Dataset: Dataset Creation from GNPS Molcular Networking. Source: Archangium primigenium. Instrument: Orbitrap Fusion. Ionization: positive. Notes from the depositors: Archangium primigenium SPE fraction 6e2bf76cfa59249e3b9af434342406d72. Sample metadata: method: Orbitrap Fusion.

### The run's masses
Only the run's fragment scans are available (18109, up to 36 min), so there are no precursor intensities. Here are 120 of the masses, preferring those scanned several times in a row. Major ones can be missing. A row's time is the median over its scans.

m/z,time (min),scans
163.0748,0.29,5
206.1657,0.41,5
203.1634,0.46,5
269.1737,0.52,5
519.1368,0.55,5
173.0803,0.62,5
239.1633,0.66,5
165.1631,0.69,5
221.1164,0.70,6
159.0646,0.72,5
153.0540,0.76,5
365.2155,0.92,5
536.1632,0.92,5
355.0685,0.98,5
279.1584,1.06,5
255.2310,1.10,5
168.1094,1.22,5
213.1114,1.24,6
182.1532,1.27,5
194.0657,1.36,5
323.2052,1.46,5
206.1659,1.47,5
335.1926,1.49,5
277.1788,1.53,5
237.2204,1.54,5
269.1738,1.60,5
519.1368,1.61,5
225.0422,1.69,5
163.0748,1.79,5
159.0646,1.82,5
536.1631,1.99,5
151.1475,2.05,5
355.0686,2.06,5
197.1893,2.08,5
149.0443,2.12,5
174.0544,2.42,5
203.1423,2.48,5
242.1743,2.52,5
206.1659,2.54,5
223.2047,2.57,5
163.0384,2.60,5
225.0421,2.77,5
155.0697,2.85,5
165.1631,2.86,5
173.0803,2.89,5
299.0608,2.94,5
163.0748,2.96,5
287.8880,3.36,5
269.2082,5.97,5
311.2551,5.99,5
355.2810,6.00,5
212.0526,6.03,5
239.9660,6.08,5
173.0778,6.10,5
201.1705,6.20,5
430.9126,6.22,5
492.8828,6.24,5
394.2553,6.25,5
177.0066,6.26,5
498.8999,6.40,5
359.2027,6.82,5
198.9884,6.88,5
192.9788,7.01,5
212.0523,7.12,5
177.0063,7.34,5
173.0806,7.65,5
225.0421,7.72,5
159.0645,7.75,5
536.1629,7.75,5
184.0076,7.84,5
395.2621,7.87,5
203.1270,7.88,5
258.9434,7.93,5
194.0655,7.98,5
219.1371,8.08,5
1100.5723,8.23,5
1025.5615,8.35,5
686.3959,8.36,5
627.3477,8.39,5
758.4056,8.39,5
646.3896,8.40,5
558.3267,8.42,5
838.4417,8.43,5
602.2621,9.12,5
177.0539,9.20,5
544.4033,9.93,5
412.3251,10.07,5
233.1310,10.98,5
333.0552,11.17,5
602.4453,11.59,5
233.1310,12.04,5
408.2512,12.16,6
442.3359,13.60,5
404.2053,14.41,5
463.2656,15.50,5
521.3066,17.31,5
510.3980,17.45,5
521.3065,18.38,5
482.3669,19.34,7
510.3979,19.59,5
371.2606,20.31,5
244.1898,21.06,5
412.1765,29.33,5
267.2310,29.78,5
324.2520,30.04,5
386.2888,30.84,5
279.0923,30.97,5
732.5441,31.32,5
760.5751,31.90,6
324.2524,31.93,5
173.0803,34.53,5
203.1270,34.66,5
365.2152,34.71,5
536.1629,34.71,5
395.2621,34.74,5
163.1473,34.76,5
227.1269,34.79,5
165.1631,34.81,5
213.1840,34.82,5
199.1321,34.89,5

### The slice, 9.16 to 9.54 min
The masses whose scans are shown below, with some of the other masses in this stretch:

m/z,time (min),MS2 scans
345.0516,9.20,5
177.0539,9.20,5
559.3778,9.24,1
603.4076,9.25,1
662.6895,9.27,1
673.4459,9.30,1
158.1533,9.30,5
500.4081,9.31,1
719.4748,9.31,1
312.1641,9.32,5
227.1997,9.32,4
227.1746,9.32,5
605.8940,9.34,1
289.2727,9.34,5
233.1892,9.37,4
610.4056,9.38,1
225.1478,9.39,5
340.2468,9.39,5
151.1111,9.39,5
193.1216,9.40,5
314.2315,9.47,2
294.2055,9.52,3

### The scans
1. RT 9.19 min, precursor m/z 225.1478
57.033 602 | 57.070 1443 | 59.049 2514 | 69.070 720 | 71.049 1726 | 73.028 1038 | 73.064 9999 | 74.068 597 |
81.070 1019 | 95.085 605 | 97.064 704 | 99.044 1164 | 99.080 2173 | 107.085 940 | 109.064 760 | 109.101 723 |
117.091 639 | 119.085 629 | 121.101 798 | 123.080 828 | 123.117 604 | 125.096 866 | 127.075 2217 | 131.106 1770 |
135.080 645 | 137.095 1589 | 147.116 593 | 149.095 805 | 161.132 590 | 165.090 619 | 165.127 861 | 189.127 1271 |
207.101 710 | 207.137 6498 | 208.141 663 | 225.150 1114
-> Composition C13H21O3+; not identified further. Estimated probability 1.00.
Assigned peaks:
- 225.150 precursor
- 207.137 C13H19O2+ (loss of H2O)
- 189.127 C13H17O+ (loss of 2 H2O)
- 165.127 C11H17O+ (loss of C2H4O2)
- 165.090 C10H13O2+ (loss of C3H8O)
- 161.132 C12H17+ (loss of CH2O2 + H2O)
- 149.095 C10H13O+ (loss of C3H8O2)
- 147.116 C11H15+ (loss of C2H6O3)
- 137.095 C9H13O+ (loss of C4H8O2)
- 135.080 C9H11O+ (loss of C4H10O2)
- 131.106 C7H15O2+ (loss of C6H6O)
- 127.075 C7H11O2+ (loss of C6H10O)
- 125.096 C8H13O+
- 123.117 C9H15+
- 123.080 C8H11O+
- 121.101 C9H13+
- 119.085 C9H11+
- 117.091 C6H13O2+
- 109.101 C8H13+
- 109.064 C7H9O+
- 107.085 C8H11+
- 99.080 C6H11O+
- 99.044 C5H7O2+
- 97.064 C6H9O+
- 95.085 C7H11+
- 81.070 C6H9+
- 73.064 C4H9O+
- 73.028 C3H5O2+
- 71.049 C4H7O+
- 69.070 C5H9+
- 59.049 C3H7O+
- 57.070 C4H9+
- 57.033 C3H5O+

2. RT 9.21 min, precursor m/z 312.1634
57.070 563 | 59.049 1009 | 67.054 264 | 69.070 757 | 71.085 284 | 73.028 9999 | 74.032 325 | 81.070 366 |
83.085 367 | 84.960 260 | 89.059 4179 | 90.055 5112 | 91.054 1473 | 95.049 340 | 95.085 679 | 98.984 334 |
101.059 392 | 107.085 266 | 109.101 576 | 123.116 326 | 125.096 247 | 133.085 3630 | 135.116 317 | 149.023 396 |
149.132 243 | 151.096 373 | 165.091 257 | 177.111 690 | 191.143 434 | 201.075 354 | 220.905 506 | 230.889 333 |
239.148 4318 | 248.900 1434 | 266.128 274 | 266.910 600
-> Ion formula probably C12H26NO8+. Estimated probability 0.78.
Assigned peaks:
- 239.148 C10H23O6+ (loss of C2H3NO2)
- 177.111 C8H17O4+
- 109.101 C8H13+
- 95.085 C7H11+
- 91.054 C7H7+
- 89.059 C4H9O2+
- 73.028 C3H5O2+
- 69.070 C5H9+
- 59.049 C3H7O+
- 57.070 C4H9+

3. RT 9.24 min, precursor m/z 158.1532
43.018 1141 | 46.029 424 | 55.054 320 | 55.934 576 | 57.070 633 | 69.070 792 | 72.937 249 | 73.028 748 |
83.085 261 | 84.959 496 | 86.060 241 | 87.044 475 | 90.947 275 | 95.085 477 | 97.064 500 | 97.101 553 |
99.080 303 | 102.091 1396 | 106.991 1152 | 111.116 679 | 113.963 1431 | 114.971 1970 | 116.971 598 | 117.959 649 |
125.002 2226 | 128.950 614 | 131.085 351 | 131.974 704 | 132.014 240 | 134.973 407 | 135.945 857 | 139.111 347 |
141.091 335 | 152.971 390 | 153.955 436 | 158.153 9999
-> Ion C9H20NO+, likely [M+H]+ of C9H19NO; structure open.

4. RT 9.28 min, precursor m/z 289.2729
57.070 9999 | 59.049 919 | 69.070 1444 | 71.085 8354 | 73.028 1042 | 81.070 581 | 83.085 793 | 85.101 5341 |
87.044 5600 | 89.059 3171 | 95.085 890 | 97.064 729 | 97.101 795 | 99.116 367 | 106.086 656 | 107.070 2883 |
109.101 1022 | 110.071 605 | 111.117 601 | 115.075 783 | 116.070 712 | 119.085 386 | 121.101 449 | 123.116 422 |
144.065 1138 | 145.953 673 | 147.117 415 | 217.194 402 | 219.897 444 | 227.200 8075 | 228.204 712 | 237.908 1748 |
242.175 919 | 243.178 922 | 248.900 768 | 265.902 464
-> Ion C17H37O3+, likely [M+H]+ of C17H36O3; structure open. Estimated probability 0.94.
Assigned peaks:
- 227.200 C14H27O2+
- 123.116 C9H15+
- 121.101 C9H13+
- 115.075 C6H11O2+
- 111.117 C8H15+
- 109.101 C8H13+
- 107.070 C4H11O3+
- 97.101 C7H13+
- 97.064 C6H9O+
- 95.085 C7H11+
- 87.044 C4H7O2+
- 85.101 C6H13+
- 83.085 C6H11+
- 81.070 C6H9+
- 73.028 C3H5O2+
- 71.085 C5H11+
- 69.070 C5H9+
- 59.049 C3H7O+
- 57.070 C4H9+

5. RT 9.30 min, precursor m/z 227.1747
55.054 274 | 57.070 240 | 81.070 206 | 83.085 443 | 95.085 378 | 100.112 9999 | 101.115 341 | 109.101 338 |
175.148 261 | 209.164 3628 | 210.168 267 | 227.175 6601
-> Composition C12H23N2O2+; not identified further. Estimated probability 1.00.
Assigned peaks:
- 227.175 precursor
- 209.164 C12H21N2O+ (loss of H2O)
- 100.112 C6H14N+
- 83.085 C6H11+

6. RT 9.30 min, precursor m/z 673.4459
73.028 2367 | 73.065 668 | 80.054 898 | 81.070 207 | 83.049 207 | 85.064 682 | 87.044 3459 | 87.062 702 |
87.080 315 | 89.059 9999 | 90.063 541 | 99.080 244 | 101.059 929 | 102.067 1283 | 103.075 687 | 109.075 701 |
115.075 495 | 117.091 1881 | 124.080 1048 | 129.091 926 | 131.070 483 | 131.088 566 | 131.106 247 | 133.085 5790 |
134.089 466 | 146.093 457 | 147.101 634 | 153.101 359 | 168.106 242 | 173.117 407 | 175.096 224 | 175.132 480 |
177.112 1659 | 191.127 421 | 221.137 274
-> Fragments with one fitting formula: 147.101 C7H15O3+, 129.091 C7H13O2+, 117.091 C6H13O2+, 103.075 C5H11O2+, 101.059 C5H9O2+, 89.059 C4H9O2+, 87.044 C4H7O2+, 85.064 C5H9O+, 73.065 C4H9O+, 73.028 C3H5O2+. Commonly read as 89.059 (polyethylene glycol unit), though other structures fit. Formula: undetermined. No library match.

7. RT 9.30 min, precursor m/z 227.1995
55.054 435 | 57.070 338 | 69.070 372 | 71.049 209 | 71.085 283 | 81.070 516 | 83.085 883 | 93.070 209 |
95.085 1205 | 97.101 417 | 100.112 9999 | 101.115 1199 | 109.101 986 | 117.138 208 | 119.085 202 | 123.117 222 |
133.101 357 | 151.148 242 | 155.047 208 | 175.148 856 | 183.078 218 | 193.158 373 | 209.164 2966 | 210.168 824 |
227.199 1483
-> Ion C14H27O2+, likely [M+H]+ of C14H26O2; structure open. Much of the strong signal is not assigned to this ion.

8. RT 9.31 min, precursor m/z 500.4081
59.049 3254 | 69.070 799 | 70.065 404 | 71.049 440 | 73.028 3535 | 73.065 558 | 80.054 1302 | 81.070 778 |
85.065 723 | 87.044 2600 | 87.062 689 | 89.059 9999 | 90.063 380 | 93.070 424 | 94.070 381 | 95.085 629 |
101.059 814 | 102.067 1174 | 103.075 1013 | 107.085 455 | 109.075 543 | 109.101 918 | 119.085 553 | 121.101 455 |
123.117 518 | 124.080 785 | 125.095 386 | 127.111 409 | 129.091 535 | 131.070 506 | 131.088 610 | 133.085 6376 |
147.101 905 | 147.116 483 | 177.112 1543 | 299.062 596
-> Ion C32H54NO3+, likely [M+NH4]+ of C32H50O3; structure open. Estimated probability 0.85.
Assigned peaks:
- 147.116 C11H15+
- 147.101 C7H15O3+
- 131.070 C6H11O3+
- 129.091 C7H13O2+
- 127.111 C8H15O+
- 123.117 C9H15+
- 121.101 C9H13+
- 119.085 C9H11+
- 109.101 C8H13+
- 107.085 C8H11+
- 103.075 C5H11O2+
- 101.059 C5H9O2+
- 95.085 C7H11+
- 93.070 C7H9+
- 87.044 C4H7O2+
- 85.065 C5H9O+
- 81.070 C6H9+
- 73.065 C4H9O+
- 73.028 C3H5O2+
- 71.049 C4H7O+
- 69.070 C5H9+
- 59.049 C3H7O+

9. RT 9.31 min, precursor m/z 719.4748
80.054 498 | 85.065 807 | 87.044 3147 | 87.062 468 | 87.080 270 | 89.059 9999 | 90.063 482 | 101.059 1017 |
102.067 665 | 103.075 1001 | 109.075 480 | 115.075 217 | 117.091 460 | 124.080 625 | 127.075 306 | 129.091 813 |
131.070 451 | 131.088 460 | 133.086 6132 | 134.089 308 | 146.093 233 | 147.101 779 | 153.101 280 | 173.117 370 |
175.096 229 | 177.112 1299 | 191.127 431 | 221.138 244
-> Fragments with one fitting formula: 147.101 C7H15O3+, 129.091 C7H13O2+, 103.075 C5H11O2+, 101.059 C5H9O2+, 89.059 C4H9O2+, 87.044 C4H7O2+, 85.065 C5H9O+. Commonly read as 89.059 (polyethylene glycol unit), though other structures fit. Ranked ion formulas (unconfirmed): C34H71O15+ 0.09. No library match.

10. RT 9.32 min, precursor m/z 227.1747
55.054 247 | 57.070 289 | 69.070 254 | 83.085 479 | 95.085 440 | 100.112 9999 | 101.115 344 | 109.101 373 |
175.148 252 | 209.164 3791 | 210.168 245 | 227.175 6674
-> Composition C12H23N2O2+; not identified further. Estimated probability 1.00.
Assigned peaks:
- 227.175 precursor
- 209.164 C12H21N2O+ (loss of H2O)
- 100.112 C6H14N+
- 95.085 C7H11+
- 83.085 C6H11+

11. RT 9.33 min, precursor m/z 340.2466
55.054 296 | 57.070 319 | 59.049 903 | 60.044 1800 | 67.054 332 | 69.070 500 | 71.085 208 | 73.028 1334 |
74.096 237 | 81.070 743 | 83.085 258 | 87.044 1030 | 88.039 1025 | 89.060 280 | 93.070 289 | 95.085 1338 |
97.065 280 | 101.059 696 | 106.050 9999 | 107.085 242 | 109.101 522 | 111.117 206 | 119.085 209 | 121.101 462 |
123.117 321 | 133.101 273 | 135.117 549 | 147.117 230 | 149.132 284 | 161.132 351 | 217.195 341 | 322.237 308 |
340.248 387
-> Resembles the [M+H-H2O]+ spectrum of 3-hydroxyhexadecanoyl serine (CCCCCCCCCCCCCC(O)CC(=O)NC(CO)C(=O)O, m/z 342.2639); the precursor differs by -H2. Ion formula C19H34NO4+. The link is tentative.
Assigned peaks:
- 340.248 precursor
- 322.237 C19H32NO3+ (loss of H2O)
- 217.195 C16H25+
- 161.132 C12H17+
- 149.132 C11H17+
- 147.117 C11H15+
- 135.117 C10H15+
- 123.117 C9H15+
- 121.101 C9H13+
- 119.085 C9H11+
- 111.117 C8H15+
- 109.101 C8H13+
- 107.085 C8H11+
- 106.050 C3H8NO3+
- 97.065 C6H9O+
- 95.085 C7H11+
- 93.070 C7H9+
- 88.039 C3H6NO2+
- 83.085 C6H11+
- 81.070 C6H9+
- 71.085 C5H11+
- 69.070 C5H9+
- 67.054 C5H7+
- 60.044 C2H6NO+
- 59.049 C3H7O+
- 57.070 C4H9+
- 55.054 C4H7+

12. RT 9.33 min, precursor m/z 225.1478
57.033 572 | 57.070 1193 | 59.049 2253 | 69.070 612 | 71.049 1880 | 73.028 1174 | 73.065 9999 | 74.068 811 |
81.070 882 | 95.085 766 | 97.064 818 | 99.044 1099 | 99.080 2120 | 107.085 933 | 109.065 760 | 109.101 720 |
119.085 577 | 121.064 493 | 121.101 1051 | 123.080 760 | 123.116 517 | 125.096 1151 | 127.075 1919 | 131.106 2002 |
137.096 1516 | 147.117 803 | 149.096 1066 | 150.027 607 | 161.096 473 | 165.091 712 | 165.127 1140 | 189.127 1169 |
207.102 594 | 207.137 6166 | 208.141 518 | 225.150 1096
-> Composition C13H21O3+; not identified further. Estimated probability 1.00.
Assigned peaks:
- 225.150 precursor
- 207.137 C13H19O2+ (loss of H2O)
- 189.127 C13H17O+ (loss of 2 H2O)
- 165.127 C11H17O+ (loss of C2H4O2)
- 165.091 C10H13O2+ (loss of C3H8O)
- 161.096 C11H13O+
- 149.096 C10H13O+ (loss of C3H8O2)
- 147.117 C11H15+ (loss of C2H6O3)
- 137.096 C9H13O+ (loss of C4H8O2)
- 131.106 C7H15O2+ (loss of C6H6O)
- 127.075 C7H11O2+ (loss of C6H10O)
- 125.096 C8H13O+
- 123.116 C9H15+
- 123.080 C8H11O+
- 121.101 C9H13+
- 121.064 C8H9O+
- 119.085 C9H11+
- 109.101 C8H13+
- 109.065 C7H9O+
- 107.085 C8H11+
- 99.080 C6H11O+
- 99.044 C5H7O2+
- 97.064 C6H9O+
- 95.085 C7H11+
- 81.070 C6H9+
- 73.065 C4H9O+
- 73.028 C3H5O2+
- 71.049 C4H7O+
- 69.070 C5H9+
- 59.049 C3H7O+
- 57.070 C4H9+
- 57.033 C3H5O+

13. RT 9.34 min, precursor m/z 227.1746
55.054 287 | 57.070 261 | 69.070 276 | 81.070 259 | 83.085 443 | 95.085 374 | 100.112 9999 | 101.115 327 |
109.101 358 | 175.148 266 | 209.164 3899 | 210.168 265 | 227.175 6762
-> Composition C12H23N2O2+; not identified further. Estimated probability 1.00.
Assigned peaks:
- 227.175 precursor
- 209.164 C12H21N2O+ (loss of H2O)
- 100.112 C6H14N+
- 83.085 C6H11+

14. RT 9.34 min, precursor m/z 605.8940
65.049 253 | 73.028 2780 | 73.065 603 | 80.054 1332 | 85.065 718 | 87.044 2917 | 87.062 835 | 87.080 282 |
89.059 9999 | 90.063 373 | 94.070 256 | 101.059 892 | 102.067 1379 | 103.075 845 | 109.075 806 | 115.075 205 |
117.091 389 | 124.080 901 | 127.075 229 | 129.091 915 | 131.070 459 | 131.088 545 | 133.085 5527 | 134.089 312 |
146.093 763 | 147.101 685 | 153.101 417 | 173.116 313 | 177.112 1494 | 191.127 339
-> Fragments with one fitting formula: 147.101 C7H15O3+, 129.091 C7H13O2+, 103.075 C5H11O2+, 101.059 C5H9O2+, 89.059 C4H9O2+, 87.044 C4H7O2+, 85.065 C5H9O+, 73.065 C4H9O+, 73.028 C3H5O2+. Commonly read as 89.059 (polyethylene glycol unit), though other structures fit. Formula: undetermined. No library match.

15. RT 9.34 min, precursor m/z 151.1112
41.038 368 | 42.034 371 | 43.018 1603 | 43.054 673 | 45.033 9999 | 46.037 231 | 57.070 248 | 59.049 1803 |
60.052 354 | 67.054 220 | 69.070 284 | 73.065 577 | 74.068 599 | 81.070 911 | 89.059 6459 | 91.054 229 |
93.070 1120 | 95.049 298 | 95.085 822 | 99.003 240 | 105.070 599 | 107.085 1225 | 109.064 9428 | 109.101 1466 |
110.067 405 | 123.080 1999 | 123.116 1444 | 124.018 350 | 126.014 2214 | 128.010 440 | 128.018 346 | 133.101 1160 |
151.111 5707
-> Composition C10H15O+; not identified further. Estimated probability 1.00.
Assigned peaks:
- 151.111 precursor
- 123.116 C9H15+ (loss of CO)
- 123.080 C8H11O+ (loss of C2H4)
- 109.101 C8H13+ (loss of C2H2O)
- 109.064 C7H9O+ (loss of C3H6)
- 107.085 C8H11+ (loss of C2H4O)
- 105.070 C8H9+ (loss of C2H6O)
- 95.085 C7H11+ (loss of C3H4O)
- 93.070 C7H9+ (loss of C3H6O)
- 81.070 C6H9+ (loss of C4H6O)
- 73.065 C4H9O+ (loss of C6H6)
- 59.049 C3H7O+ (loss of C7H8)
- 45.033 C2H5O+
- 43.054 C3H7+
- 43.018 C2H3O+

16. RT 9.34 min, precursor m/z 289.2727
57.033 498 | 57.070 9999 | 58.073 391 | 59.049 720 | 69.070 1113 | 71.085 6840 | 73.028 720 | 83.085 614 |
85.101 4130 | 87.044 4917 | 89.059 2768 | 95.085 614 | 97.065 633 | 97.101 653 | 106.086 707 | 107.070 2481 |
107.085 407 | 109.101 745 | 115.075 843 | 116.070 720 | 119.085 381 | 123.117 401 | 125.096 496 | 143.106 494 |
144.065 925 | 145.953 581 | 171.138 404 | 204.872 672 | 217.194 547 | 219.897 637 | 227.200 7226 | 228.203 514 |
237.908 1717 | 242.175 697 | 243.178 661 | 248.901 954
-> Ion C17H37O3+, likely [M+H]+ of C17H36O3; structure open. Estimated probability 0.94.
Assigned peaks:
- 227.200 C14H27O2+
- 143.106 C8H15O2+
- 125.096 C8H13O+
- 123.117 C9H15+
- 115.075 C6H11O2+
- 109.101 C8H13+
- 107.085 C8H11+
- 107.070 C4H11O3+
- 97.101 C7H13+
- 97.065 C6H9O+
- 95.085 C7H11+
- 87.044 C4H7O2+
- 85.101 C6H13+
- 83.085 C6H11+
- 73.028 C3H5O2+
- 71.085 C5H11+
- 69.070 C5H9+
- 59.049 C3H7O+
- 57.070 C4H9+
- 57.033 C3H5O+

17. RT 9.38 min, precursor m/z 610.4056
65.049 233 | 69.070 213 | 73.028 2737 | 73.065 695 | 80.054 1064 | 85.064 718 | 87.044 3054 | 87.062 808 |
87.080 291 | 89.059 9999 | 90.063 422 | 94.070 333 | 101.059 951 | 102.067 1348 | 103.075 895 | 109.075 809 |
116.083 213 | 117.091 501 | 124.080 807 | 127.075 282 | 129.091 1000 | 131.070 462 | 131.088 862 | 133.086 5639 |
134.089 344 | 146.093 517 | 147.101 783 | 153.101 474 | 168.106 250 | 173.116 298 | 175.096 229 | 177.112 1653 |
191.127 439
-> Fragments with one fitting formula: 147.101 C7H15O3+, 129.091 C7H13O2+, 117.091 C6H13O2+, 103.075 C5H11O2+, 101.059 C5H9O2+, 89.059 C4H9O2+, 87.044 C4H7O2+, 85.064 C5H9O+, 73.065 C4H9O+, 73.028 C3H5O2+. Commonly read as 89.059 (polyethylene glycol unit), though other structures fit. Ranked ion formulas (unconfirmed): C30H61NO9P+ 0.48. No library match.

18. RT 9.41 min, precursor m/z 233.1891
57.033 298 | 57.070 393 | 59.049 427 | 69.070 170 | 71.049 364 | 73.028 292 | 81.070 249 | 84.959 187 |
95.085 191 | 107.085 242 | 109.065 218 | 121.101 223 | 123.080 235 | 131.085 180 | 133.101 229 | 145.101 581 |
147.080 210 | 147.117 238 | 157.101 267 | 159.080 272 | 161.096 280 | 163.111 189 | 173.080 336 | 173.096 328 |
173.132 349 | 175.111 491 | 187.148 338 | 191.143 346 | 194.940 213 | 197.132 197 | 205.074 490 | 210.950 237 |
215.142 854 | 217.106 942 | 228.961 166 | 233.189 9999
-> Ion formula probably C16H25O+. Possibly formed in the source. Estimated probability 0.85.
Assigned peaks:
- 233.189 precursor
- 191.143 C13H19O+ (loss of C3H6)
- 187.148 C14H19+ (loss of C2H6O)
- 175.111 C12H15O+ (loss of C4H10)
- 173.132 C13H17+ (loss of C3H8O)
- 163.111 C11H15O+ (loss of C5H10)
- 161.096 C11H13O+ (loss of C5H12)
- 147.117 C11H15+ (loss of C5H10O)
- 147.080 C10H11O+ (loss of C6H14)
- 145.101 C11H13+ (loss of C5H12O)
- 131.085 C10H11+
- 123.080 C8H11O+
- 121.101 C9H13+
- 109.065 C7H9O+
- 107.085 C8H11+
- 95.085 C7H11+
- 81.070 C6H9+
- 71.049 C4H7O+
- 69.070 C5H9+
- 59.049 C3H7O+
- 57.070 C4H9+
- 57.033 C3H5O+

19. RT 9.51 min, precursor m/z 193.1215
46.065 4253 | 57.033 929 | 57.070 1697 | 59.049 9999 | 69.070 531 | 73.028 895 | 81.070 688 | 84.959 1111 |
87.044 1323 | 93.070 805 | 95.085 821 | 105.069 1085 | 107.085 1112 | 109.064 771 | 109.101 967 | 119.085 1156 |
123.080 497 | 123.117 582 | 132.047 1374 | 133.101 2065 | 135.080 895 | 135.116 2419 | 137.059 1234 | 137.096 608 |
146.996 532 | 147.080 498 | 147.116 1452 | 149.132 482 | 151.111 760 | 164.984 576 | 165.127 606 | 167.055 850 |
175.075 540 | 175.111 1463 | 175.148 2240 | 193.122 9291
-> Ion C12H17O2+, likely [M+H]+ of C12H16O2; structure open. Estimated probability 0.87.
Assigned peaks:
- 193.122 precursor
- 175.111 C12H15O+ (loss of H2O)
- 165.127 C11H17O+ (loss of CO)
- 151.111 C10H15O+ (loss of C2H2O)
- 149.132 C11H17+ (loss of CO2)
- 147.116 C11H15+ (loss of CH2O2)
- 147.080 C10H11O+ (loss of C2H6O)
- 137.096 C9H13O+ (loss of C3H4O)
- 137.059 C8H9O2+ (loss of C4H8)
- 135.116 C10H15+ (loss of C2H2O2)
- 135.080 C9H11O+ (loss of C3H6O)
- 123.117 C9H15+ (loss of C3H2O2)
- 123.080 C8H11O+ (loss of C4H6O)
- 119.085 C9H11+ (loss of C3H6O2)
- 109.101 C8H13+ (loss of C4H4O2)
- 109.064 C7H9O+ (loss of C5H8O)
- 107.085 C8H11+ (loss of C4H6O2)
- 105.069 C8H9+ (loss of C4H8O2)
- 95.085 C7H11+ (loss of C5H6O2)
- 93.070 C7H9+
- 87.044 C4H7O2+
- 81.070 C6H9+
- 73.028 C3H5O2+
- 69.070 C5H9+
- 59.049 C3H7O+
- 57.070 C4H9+
- 57.033 C3H5O+

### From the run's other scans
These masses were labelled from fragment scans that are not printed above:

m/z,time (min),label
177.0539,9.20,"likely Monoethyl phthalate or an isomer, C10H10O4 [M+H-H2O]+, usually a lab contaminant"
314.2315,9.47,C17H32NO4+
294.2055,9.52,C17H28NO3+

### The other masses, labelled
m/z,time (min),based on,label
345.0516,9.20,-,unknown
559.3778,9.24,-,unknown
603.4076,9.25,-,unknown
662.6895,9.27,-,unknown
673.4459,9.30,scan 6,unknown
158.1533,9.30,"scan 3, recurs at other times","probably C9H19NO [M+H]+ (perhaps background, or a peak's tail)"
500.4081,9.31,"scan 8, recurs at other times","probably C32H50O3 [M+NH4]+ (perhaps background, or a peak's tail)"
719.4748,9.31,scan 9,unknown
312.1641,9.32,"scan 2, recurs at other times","tentatively C12H26NO8+ (perhaps background, or a peak's tail)"
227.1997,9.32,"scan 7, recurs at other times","probably C14H26O2 [M+H]+ (the spectrum may be mixed) (perhaps background, or a peak's tail)"
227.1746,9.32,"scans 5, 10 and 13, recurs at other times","C12H23N2O2+ (perhaps background, or a peak's tail)"
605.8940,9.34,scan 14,unknown
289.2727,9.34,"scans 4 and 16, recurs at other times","probably C17H36O3 [M+H]+ (perhaps background, or a peak's tail)"
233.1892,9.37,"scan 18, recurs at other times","tentatively C16H25O+ (perhaps background, or a peak's tail)"
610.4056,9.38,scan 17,unknown
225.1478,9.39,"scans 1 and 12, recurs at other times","C13H21O3+ (perhaps background, or a peak's tail)"
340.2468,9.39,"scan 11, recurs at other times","C19H34NO4+ (perhaps background, or a peak's tail)"
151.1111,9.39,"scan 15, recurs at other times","C10H15O+ (perhaps background, or a peak's tail)"
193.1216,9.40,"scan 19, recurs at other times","probably C12H16O2 [M+H]+ (perhaps background, or a peak's tail)"